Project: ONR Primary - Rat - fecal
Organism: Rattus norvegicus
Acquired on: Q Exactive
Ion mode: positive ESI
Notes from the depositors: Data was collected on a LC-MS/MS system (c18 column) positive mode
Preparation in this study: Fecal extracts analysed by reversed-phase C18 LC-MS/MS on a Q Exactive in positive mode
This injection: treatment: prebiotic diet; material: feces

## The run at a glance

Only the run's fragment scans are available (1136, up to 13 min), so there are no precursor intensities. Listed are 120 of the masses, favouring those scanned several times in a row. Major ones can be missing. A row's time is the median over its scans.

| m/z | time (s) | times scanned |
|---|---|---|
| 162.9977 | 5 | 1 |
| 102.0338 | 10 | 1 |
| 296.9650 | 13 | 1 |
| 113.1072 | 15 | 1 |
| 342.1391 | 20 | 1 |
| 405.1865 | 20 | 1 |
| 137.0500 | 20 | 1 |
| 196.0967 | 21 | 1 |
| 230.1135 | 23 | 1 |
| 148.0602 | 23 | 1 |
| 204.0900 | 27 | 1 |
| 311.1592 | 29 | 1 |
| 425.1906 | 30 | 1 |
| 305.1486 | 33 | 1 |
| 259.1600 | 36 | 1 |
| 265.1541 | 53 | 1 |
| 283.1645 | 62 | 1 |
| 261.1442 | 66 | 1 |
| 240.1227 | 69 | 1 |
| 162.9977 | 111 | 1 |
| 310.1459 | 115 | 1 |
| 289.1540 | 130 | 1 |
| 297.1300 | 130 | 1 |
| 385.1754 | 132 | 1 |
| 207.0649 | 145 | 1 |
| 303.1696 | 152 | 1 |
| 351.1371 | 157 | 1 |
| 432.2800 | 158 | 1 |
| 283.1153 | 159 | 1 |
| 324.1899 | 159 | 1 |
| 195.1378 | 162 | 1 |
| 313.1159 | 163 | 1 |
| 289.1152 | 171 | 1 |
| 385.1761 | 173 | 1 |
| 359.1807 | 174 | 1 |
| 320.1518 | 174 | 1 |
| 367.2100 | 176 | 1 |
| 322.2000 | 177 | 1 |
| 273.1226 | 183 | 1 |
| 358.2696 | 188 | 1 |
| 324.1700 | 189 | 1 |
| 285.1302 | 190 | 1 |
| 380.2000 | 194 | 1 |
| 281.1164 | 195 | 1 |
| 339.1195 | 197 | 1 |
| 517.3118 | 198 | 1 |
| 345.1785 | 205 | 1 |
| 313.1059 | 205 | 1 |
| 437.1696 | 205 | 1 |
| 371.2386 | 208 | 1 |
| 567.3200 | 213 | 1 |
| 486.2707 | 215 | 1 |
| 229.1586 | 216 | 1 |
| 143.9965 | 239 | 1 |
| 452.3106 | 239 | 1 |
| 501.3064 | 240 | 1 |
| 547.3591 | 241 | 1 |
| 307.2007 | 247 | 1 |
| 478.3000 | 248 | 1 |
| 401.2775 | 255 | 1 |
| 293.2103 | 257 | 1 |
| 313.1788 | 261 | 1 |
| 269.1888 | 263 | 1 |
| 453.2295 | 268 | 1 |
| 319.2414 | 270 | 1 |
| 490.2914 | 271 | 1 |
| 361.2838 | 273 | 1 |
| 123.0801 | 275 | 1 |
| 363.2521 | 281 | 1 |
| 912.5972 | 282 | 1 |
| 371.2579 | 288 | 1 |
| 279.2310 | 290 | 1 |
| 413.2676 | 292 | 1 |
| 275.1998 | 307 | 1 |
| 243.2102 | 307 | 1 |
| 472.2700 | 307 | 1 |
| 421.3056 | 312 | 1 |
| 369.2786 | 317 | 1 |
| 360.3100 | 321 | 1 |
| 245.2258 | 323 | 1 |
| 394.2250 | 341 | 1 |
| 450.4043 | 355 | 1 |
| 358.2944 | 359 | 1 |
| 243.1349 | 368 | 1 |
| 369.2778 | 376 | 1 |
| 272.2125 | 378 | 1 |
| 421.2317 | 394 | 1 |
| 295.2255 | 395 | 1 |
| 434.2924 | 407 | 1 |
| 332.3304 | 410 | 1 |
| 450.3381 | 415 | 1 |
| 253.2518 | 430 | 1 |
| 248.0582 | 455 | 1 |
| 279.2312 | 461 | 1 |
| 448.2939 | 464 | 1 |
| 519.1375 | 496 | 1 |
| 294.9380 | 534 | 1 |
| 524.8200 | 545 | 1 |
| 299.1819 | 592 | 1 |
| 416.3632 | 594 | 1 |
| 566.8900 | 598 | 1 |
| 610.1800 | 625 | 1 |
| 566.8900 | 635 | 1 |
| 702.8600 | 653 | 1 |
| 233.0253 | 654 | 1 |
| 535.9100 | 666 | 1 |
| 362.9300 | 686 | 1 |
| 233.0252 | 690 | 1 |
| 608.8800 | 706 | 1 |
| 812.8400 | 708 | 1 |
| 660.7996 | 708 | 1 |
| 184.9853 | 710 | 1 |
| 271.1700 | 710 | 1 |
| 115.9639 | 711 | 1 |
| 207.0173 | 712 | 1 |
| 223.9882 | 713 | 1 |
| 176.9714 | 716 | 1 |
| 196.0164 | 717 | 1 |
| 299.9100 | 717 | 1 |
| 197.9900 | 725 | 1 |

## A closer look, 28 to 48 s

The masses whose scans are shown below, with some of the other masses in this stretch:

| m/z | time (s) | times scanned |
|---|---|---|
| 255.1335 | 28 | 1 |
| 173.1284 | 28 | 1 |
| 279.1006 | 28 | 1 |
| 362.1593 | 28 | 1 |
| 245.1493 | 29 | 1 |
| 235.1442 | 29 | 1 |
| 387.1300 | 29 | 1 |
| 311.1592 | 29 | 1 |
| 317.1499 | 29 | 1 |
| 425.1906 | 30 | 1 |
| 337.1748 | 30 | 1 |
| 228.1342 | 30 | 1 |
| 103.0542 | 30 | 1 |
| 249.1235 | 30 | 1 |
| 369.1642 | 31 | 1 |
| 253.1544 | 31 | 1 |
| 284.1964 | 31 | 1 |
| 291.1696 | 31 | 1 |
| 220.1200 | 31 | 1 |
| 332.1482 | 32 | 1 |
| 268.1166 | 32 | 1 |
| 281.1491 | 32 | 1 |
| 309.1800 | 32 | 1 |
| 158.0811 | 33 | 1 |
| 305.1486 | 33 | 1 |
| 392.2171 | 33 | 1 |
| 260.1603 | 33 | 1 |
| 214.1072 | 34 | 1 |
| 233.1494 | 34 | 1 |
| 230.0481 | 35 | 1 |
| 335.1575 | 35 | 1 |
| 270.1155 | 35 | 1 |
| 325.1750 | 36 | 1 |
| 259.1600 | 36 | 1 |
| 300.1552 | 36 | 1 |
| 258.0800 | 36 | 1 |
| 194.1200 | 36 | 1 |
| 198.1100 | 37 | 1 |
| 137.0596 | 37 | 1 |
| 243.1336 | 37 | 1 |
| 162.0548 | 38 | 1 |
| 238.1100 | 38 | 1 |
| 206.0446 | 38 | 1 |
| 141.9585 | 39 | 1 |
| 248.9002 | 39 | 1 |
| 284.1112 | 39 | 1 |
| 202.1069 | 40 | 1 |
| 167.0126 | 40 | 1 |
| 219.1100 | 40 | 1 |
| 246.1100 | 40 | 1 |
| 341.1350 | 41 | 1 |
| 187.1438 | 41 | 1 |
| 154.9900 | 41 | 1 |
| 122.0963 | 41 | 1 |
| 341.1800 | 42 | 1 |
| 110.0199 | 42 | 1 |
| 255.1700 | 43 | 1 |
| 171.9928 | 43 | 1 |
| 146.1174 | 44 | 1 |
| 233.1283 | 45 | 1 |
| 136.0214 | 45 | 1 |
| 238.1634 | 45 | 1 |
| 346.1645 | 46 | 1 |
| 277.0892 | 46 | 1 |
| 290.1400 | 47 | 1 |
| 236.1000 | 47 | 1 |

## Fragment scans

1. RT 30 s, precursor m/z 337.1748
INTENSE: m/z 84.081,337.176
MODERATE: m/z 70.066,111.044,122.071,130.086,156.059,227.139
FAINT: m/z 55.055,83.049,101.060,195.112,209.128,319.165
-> Ion formula probably C17H25N2O5+. Another ion of the same compound would help confirm this. Estimated probability 0.56.
Annotated peaks: 55.055 C4H7+ | 70.066 C4H8N+ | 83.049 C5H7O+ | 84.081 C5H10N+ | 101.060 C5H9O2+ | 111.044 C6H7O2+ | 130.086 C6H12NO2+ | 195.112 C10H15N2O2+ | 209.128 C11H17N2O2+ | 227.139 C11H19N2O3+ | 319.165 C17H23N2O4+ loss of H2O | 337.176 precursor

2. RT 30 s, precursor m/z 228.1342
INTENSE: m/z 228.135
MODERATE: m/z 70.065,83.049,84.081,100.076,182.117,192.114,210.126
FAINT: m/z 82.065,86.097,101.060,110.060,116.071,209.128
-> Ion formula C10H18N3O3+; adduct and structure open. Another ion of the same compound would help confirm this. Estimated probability 0.91.
Annotated peaks: 70.065 C4H8N+ | 82.065 C5H8N+ | 83.049 C5H7O+ | 84.081 C5H10N+ | 86.097 C5H12N+ | 100.076 C5H10NO+ | 101.060 C5H9O2+ | 110.060 C6H8NO+ | 116.071 C5H10NO2+ | 192.114 C10H14N3O+ loss of 2 H2O | 228.135 precursor

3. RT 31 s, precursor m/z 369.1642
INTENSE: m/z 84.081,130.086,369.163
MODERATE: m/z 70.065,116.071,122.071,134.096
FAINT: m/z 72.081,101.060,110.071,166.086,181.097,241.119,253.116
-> By mass alone: 134.096 C9H12N+, 130.086 C6H12NO2+, 122.071 C6H8N3+, 116.071 C5H10NO2+, 110.071 C5H8N3+, 101.060 C5H9O2+, 84.081 C5H10N+, 72.081 C4H10N+, 70.065 C4H8N+. Often a marker: 84.081 (lysine or pipecolate immonium); isomers are possible. Formula: undetermined. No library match.

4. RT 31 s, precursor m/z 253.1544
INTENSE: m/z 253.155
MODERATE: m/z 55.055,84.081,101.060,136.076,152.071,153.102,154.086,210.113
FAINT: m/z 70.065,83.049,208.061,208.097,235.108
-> Ion formula C13H21N2O3+; adduct and structure open. Estimated probability 0.98.
Annotated peaks: 55.055 C4H7+ | 70.065 C4H8N+ | 83.049 C5H7O+ | 84.081 C5H10N+ | 101.060 C5H9O2+ | 136.076 C8H10NO+ | 152.071 C8H10NO2+ | 153.102 C8H13N2O+ | 154.086 C8H12NO2+ loss of C5H9NO | 208.097 C11H14NO3+ loss of C2H7N | 210.113 C11H16NO3+ loss of C2H5N | 253.155 precursor

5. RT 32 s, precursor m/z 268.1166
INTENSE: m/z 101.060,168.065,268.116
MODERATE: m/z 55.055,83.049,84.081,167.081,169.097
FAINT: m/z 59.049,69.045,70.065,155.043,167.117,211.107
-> Candidate ion formulas, none certain: C13H18NO5+ 0.84. If right, neutral C13H17NO5, [M+H]+. Assuming C13H18NO5+: fragment formulas: 168.065 C8H10NO3+, 101.060 C5H9O2+, 84.081 C5H10N+, 83.049 C5H7O+, 70.065 C4H8N+, 59.049 C3H7O+, 55.055 C4H7+. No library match.

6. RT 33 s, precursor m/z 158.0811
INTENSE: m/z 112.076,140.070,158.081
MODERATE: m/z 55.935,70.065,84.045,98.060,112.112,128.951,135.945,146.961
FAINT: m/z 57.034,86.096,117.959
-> Ion formula C7H12NO3+; adduct and structure open. Estimated probability 0.97.
Annotated peaks: 57.034 C3H5O+ | 70.065 C4H8N+ loss of C3H4O3 | 84.045 C4H6NO+ loss of C3H6O2 | 86.096 C5H12N+ loss of C2O3 | 98.060 C5H8NO+ loss of C2H4O2 | 112.076 C6H10NO+ loss of CH2O2 | 140.070 C7H10NO2+ loss of H2O | 158.081 precursor

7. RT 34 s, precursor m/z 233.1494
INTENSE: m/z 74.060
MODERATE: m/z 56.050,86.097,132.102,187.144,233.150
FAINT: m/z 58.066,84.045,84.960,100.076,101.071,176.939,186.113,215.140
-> Ion formula C10H21N2O4+; adduct and structure open. Estimated probability 1.00. Class: Carboxylic acids and derivatives.
Annotated peaks: 56.050 C3H6N+ | 74.060 C3H8NO+ | 86.097 C5H12N+ | 132.102 C6H14NO2+ | 187.144 C9H19N2O2+ loss of CH2O2 | 215.140 C10H19N2O3+ loss of H2O | 233.150 precursor

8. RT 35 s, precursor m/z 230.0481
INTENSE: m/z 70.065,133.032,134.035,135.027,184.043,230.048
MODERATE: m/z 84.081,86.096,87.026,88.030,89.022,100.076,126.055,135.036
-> Ion formula probably C9H12NO4S+. Estimated probability 0.77.
Annotated peaks: 70.065 C4H8N+ | 84.081 C5H10N+ | 87.026 C4H7S+ | 100.076 C5H10NO+ | 126.055 C6H8NO2+ | 133.032 C5H9O2S+ loss of C4H3NO2 | 134.035 C8H6O2+• | 184.043 C8H10NO2S+ loss of CH2O2 | 230.048 precursor

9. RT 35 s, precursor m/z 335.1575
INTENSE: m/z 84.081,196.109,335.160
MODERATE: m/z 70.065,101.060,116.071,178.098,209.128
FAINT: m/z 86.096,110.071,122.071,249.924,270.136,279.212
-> By mass alone: 122.071 C6H8N3+, 116.071 C5H10NO2+, 110.071 C5H8N3+, 101.060 C5H9O2+, 86.096 C5H12N+, 84.081 C5H10N+, 70.065 C4H8N+. Often a marker: 84.081 (lysine or pipecolate immonium), 70.065 (proline immonium); isomers are possible. Formula: undetermined. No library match.

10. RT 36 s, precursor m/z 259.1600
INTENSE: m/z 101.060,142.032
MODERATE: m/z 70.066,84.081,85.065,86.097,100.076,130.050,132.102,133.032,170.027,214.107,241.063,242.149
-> By mass alone: 100.076 C5H10NO+, 86.097 C5H12N+, 84.081 C5H10N+, 70.066 C4H8N+. Often a marker: 86.097 (leucine or isoleucine immonium), 84.081 (lysine or pipecolate immonium), 70.066 (proline immonium); isomers are possible. Formula: undetermined. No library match.

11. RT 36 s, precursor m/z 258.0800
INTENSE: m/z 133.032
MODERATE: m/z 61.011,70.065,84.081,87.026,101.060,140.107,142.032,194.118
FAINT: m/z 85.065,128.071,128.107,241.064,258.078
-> By mass alone: 140.107 C8H14NO+, 101.060 C5H9O2+, 84.081 C5H10N+, 70.065 C4H8N+. Candidate ion formulas, none certain: C11H16NO4S+ 0.25. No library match.

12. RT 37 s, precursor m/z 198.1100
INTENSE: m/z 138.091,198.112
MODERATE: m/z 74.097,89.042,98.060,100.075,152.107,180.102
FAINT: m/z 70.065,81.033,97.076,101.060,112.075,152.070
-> Ion C10H16NO3+, likely [M+H]+ of C10H15NO3; structure open. Estimated probability 0.78.
Annotated peaks: 70.065 C4H8N+ | 74.097 C4H12N+ | 81.033 C5H5O+ | 98.060 C5H8NO+ | 100.075 C5H10NO+ loss of C5H6O2 | 101.060 C5H9O2+ loss of C5H7NO | 112.075 C6H10NO+ loss of C4H6O2 | 138.091 C8H12NO+ loss of C2H4O2 | 152.070 C8H10NO2+ loss of C2H6O | 152.107 C9H14NO+ loss of CH2O2 | 180.102 C10H14NO2+ loss of H2O | 198.112 precursor

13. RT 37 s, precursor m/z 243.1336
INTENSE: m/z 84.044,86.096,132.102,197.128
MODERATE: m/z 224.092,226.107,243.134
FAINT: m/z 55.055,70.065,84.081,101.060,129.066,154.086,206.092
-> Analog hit: Pyroglutamylvaline | CC(C)C(NC(=O)C1CCC(=O)N1)C(=O)O | [M+H]+ | delta +14.0157 | +CH2. Formula C11H18N2O4, [M+H]+. Likely change: one more CH2 (methylated form or homolog). The scaffold is a hypothesis.
Annotated peaks: 55.055 C4H7+ | 70.065 C4H8N+ | 84.044 C4H6NO+ | 84.081 C5H10N+ | 86.096 C5H12N+ | 129.066 C5H9N2O2+ | 132.102 C6H14NO2+ | 197.128 C10H17N2O2+ loss of CH2O2 | 243.134 precursor

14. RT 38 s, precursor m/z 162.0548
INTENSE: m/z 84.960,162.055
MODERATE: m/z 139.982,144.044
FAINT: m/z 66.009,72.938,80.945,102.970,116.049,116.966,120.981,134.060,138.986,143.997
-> Reads as magnesium adduct ion (MgC3H12N3OS+). Estimated probability 0.56.

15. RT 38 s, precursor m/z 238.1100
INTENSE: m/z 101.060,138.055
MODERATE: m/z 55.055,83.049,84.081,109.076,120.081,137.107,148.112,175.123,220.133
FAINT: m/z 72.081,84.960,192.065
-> By mass alone: 148.112 C10H14N+, 137.107 C8H13N2+, 120.081 C8H10N+, 109.076 C6H9N2+, 101.060 C5H9O2+, 84.081 C5H10N+, 72.081 C4H10N+, 55.055 C4H7+. Often a marker: 120.081 (phenylalanine immonium), 84.081 (lysine or pipecolate immonium); isomers are possible. Candidate ion formulas, none certain: C9H20NO4S+ 0.13. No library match.

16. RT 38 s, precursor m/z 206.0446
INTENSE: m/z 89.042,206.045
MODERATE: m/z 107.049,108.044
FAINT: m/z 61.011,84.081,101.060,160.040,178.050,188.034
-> Ion C10H8NO4+, likely [M+H]+ of C10H7NO4; structure open.

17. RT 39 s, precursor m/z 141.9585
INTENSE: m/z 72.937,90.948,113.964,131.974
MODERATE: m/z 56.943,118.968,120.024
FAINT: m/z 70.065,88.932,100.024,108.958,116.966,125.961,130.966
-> Reads as inorganic or metal-containing ion. Estimated probability 0.80.

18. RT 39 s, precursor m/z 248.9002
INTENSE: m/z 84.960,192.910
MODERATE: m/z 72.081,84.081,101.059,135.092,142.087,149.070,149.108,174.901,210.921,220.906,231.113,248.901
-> Precursor loses CO to 220.906, C2H2O3 to 174.901. Formula: undetermined. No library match.

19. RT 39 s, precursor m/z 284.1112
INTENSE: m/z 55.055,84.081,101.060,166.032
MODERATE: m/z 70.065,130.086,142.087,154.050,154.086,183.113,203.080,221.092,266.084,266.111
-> By mass alone: 142.087 C7H12NO2+, 101.060 C5H9O2+, 84.081 C5H10N+, 70.065 C4H8N+, 55.055 C4H7+. Often a marker: 84.081 (lysine or pipecolate immonium), 70.065 (proline immonium); isomers are possible. Formula: undetermined. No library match.

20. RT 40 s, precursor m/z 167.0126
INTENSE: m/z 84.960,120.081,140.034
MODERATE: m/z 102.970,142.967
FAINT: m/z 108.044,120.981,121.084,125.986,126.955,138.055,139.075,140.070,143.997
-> Reads as calcium adduct ion (CaC5H7N2O2+). Estimated probability 0.86.

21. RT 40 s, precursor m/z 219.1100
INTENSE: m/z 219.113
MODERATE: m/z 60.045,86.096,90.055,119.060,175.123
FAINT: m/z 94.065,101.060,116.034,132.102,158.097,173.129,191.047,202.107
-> Ion C12H15N2O2+, likely [M+H]+ of C12H14N2O2; structure open. Estimated probability 0.86.
Annotated peaks: 60.045 C2H6NO+ | 90.055 C3H8NO2+ | 94.065 C6H8N+ | 101.060 C5H9O2+ | 119.060 C7H7N2+ | 158.097 C11H12N+ loss of CH3NO2 | 175.123 C11H15N2+ loss of CO2 | 219.113 precursor

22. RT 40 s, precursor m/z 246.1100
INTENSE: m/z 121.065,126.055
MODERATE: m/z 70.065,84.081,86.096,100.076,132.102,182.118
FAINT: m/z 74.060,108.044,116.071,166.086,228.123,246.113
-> Ion formula C14H16NO3+; adduct and structure open. Estimated probability 0.91.
Annotated peaks: 70.065 C4H8N+ | 74.060 C3H8NO+ | 84.081 C5H10N+ | 100.076 C5H10NO+ | 108.044 C6H6NO+ | 116.071 C5H10NO2+ | 121.065 C8H9O+ | 126.055 C6H8NO2+ | 166.086 C9H12NO2+ loss of C5H4O | 246.113 precursor

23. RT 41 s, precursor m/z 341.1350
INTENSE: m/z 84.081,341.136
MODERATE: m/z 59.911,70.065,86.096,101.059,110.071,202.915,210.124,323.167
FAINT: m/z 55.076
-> By mass alone: 110.071 C5H8N3+, 86.096 C5H12N+, 84.081 C5H10N+, 70.065 C4H8N+. Often a marker: 110.071 (histidine immonium), 86.096 (leucine or isoleucine immonium), 84.081 (lysine or pipecolate immonium); isomers are possible. Candidate ion formulas, none certain: C16H17N6O3+ 0.30. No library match.

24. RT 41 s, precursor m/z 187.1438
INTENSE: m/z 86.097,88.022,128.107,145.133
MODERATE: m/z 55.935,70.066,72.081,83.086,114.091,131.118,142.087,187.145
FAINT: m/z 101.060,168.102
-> Ion C9H19N2O2+, likely [M+H]+ of C9H18N2O2; structure open. Estimated probability 0.91. Class: Carboxylic acids and derivatives.
Ranked candidates for C9H18N2O2 [M+H]+: 20% N-(4-acetamidobutyl)propanamide, CCC(=O)NCCCCNC(C)=O (in silico) | 80% not listed
Annotated peaks: 70.066 C4H8N+ | 72.081 C4H10N+ | 83.086 C6H11+ | 86.097 C5H12N+ | 101.060 C5H9O2+ loss of C4H10N2 | 114.091 C6H12NO+ loss of C3H7NO | 128.107 C7H14NO+ loss of C2H5NO | 131.118 C6H15N2O+ loss of C3H4O | 142.087 C7H12NO2+ loss of C2H7N | 145.133 C7H17N2O+ loss of C2H2O | 187.145 precursor

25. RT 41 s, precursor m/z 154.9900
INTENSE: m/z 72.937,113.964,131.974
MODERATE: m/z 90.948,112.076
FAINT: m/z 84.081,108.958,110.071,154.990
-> Reads as inorganic or metal-containing ion. Estimated probability 0.80.

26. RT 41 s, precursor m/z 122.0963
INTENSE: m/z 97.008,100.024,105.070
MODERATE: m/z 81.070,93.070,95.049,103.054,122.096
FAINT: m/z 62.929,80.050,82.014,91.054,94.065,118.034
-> Ion formula C8H12N+; adduct and structure open. Estimated probability 1.00. Class: Benzene and substituted derivatives.
Annotated peaks: 80.050 C5H6N+ loss of C3H6 | 81.070 C6H9+ loss of C2H3N | 91.054 C7H7+ loss of CH5N | 93.070 C7H9+ loss of CH3N | 94.065 C6H8N+ loss of C2H4 | 105.070 C8H9+ loss of NH3 | 122.096 precursor

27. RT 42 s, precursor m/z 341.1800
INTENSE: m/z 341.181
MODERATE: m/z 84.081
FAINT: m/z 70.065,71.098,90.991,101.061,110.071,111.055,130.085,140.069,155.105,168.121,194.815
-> By mass alone: 111.055 C5H7N2O+, 110.071 C5H8N3+, 101.061 C5H9O2+, 84.081 C5H10N+, 70.065 C4H8N+. Often a marker: 110.071 (histidine immonium), 84.081 (lysine or pipecolate immonium), 70.065 (proline immonium); isomers are possible. Formula: undetermined. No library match.

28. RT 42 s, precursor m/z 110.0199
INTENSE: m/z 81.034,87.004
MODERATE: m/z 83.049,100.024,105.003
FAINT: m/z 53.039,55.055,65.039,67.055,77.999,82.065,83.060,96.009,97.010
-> Reads as inorganic or metal-containing ion. This scan alone may not settle the call. Estimated probability 0.89.

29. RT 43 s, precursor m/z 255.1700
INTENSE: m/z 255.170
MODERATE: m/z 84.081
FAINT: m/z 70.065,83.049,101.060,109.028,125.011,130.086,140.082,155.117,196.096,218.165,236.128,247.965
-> Ion formula probably C13H23N2O3+. This scan alone may not settle the call. Estimated probability 0.69.
Annotated peaks: 70.065 C4H8N+ | 83.049 C5H7O+ | 84.081 C5H10N+ | 101.060 C5H9O2+ | 109.028 C6H5O2+ | 125.011 C5H3NO3+• | 130.086 C6H12NO2+ | 155.117 C8H15N2O+ | 196.096 C10H14NO3+ loss of C3H9N | 255.170 precursor

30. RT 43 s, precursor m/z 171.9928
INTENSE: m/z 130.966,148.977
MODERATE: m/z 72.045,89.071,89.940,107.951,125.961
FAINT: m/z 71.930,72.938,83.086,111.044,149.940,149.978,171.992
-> Reads as inorganic or metal-containing ion. Estimated probability 0.80.

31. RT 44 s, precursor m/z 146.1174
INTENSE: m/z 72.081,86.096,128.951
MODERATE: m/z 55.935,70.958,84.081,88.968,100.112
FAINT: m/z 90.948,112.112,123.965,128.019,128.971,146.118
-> Ion formula C7H16NO2+; adduct and structure open. Much of the strong signal is not assigned to this ion.

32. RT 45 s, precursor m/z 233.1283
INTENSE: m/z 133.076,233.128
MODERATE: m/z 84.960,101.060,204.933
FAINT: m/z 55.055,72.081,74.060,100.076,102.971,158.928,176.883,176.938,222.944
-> Ion C13H17N2O2+, likely [M+H]+ of C13H16N2O2; structure open. This scan alone may not settle the call. Estimated probability 0.70.
Annotated peaks: 55.055 C4H7+ | 72.081 C4H10N+ | 74.060 C3H8NO+ | 100.076 C5H10NO+ | 101.060 C5H9O2+ | 133.076 C8H9N2+ | 233.128 precursor

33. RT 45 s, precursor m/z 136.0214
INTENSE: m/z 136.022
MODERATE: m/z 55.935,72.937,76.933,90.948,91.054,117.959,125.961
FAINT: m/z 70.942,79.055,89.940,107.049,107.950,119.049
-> Reads as inorganic or metal-containing ion. Estimated probability 0.80.

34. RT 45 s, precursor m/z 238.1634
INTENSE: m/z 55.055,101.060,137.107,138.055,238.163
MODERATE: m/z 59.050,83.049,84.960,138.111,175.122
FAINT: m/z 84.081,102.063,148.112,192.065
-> Ion formula C13H21N2O2+; adduct and structure open. What was isolated is the M+1 isotope of that ion. Estimated probability 0.93.

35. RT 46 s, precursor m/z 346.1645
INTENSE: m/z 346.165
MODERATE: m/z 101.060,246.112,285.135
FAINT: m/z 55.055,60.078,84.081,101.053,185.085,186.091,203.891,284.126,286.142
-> Ion formula probably C19H24NO5+. This scan alone may not settle the call. Estimated probability 0.69.
Ranked candidates for C19H23NO5 [M+H]+: 30% COc1cccc(OC)c1OCCNCC1COc2ccccc2O1 | 70% not listed
Annotated peaks: 55.055 C4H7+ | 84.081 C5H10N+ | 101.060 C5H9O2+ | 186.091 C12H12NO+ | 246.112 C14H16NO3+ | 285.135 C17H19NO3+• | 346.165 precursor

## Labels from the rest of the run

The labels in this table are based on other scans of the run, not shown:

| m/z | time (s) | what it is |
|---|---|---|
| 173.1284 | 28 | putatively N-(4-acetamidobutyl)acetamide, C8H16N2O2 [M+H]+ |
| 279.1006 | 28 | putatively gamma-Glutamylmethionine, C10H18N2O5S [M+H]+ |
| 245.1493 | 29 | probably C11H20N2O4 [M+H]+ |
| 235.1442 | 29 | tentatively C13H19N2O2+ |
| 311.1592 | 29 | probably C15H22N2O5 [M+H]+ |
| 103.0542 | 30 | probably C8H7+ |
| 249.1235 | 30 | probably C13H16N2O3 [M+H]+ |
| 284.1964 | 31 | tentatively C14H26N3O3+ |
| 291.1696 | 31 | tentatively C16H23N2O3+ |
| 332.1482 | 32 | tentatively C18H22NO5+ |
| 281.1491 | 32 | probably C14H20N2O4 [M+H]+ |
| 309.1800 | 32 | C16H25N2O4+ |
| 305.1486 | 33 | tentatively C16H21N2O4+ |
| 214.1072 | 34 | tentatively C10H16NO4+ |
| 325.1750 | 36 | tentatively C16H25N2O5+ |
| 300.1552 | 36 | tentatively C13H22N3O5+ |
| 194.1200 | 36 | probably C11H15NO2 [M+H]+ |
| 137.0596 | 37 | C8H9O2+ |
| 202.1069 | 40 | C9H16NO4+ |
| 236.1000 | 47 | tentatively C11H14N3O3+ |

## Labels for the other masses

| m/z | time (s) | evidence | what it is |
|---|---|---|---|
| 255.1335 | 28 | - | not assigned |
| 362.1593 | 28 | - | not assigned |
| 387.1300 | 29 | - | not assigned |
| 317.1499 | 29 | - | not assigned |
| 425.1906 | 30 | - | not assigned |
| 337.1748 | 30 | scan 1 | tentatively C17H25N2O5+ |
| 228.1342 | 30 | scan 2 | probably C10H18N3O3+ |
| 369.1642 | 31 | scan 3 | not assigned |
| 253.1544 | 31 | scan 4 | C13H21N2O3+ |
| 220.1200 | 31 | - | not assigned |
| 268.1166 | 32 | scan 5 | not assigned |
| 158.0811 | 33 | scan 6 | C7H12NO3+ |
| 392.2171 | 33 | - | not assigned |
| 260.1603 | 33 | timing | probably [M+NH4]+ of the molecule that gives 243.1336 (C11H18N2O4) |
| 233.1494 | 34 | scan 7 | C10H21N2O4+ |
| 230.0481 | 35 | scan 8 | tentatively C9H12NO4S+ |
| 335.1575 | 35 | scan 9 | not assigned |
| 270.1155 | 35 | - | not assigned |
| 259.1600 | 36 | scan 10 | not assigned |
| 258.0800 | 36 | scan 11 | not assigned |
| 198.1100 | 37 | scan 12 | probably C10H15NO3 [M+H]+ |
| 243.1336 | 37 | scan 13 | probably C11H18N2O4 [M+H]+ |
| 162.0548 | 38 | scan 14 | probably a magnesium adduct ion |
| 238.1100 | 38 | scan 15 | not assigned |
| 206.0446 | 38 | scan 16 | probably C10H7NO4 [M+H]+ |
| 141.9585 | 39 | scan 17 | probably an inorganic or metal-containing ion |
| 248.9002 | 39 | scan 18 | not assigned |
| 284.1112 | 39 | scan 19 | not assigned |
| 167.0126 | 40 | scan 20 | probably a calcium adduct ion |
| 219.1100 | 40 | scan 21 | probably C12H14N2O2 [M+H]+ |
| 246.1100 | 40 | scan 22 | C14H16NO3+ |
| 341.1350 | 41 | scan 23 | not assigned |
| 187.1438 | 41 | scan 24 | probably C9H18N2O2 [M+H]+ |
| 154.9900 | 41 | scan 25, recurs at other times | probably an inorganic or metal-containing ion (perhaps background, or a peak's tail) |
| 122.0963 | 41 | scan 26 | C8H12N+ |
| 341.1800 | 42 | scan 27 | not assigned |
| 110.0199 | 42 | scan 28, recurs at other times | probably an inorganic or metal-containing ion (perhaps background, or a peak's tail) |
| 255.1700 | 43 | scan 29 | tentatively C13H23N2O3+ |
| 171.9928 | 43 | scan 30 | probably an inorganic or metal-containing ion |
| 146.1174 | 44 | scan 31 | probably C7H16NO2+ (the spectrum may be mixed) |
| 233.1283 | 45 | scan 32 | probably C13H16N2O2 [M+H]+ |
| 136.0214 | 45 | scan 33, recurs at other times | probably an inorganic or metal-containing ion (perhaps background, or a peak's tail) |
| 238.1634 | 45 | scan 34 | perhaps an isotope peak of C13H21N2O2+ |
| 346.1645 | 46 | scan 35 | tentatively C19H24NO5+ |
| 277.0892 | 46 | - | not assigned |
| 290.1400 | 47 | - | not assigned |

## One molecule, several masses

- At 37 s, 2 masses probably come from one molecule, C11H18N2O4: 243.1336 [M+H]+ and 260.1603 [M+NH4]+.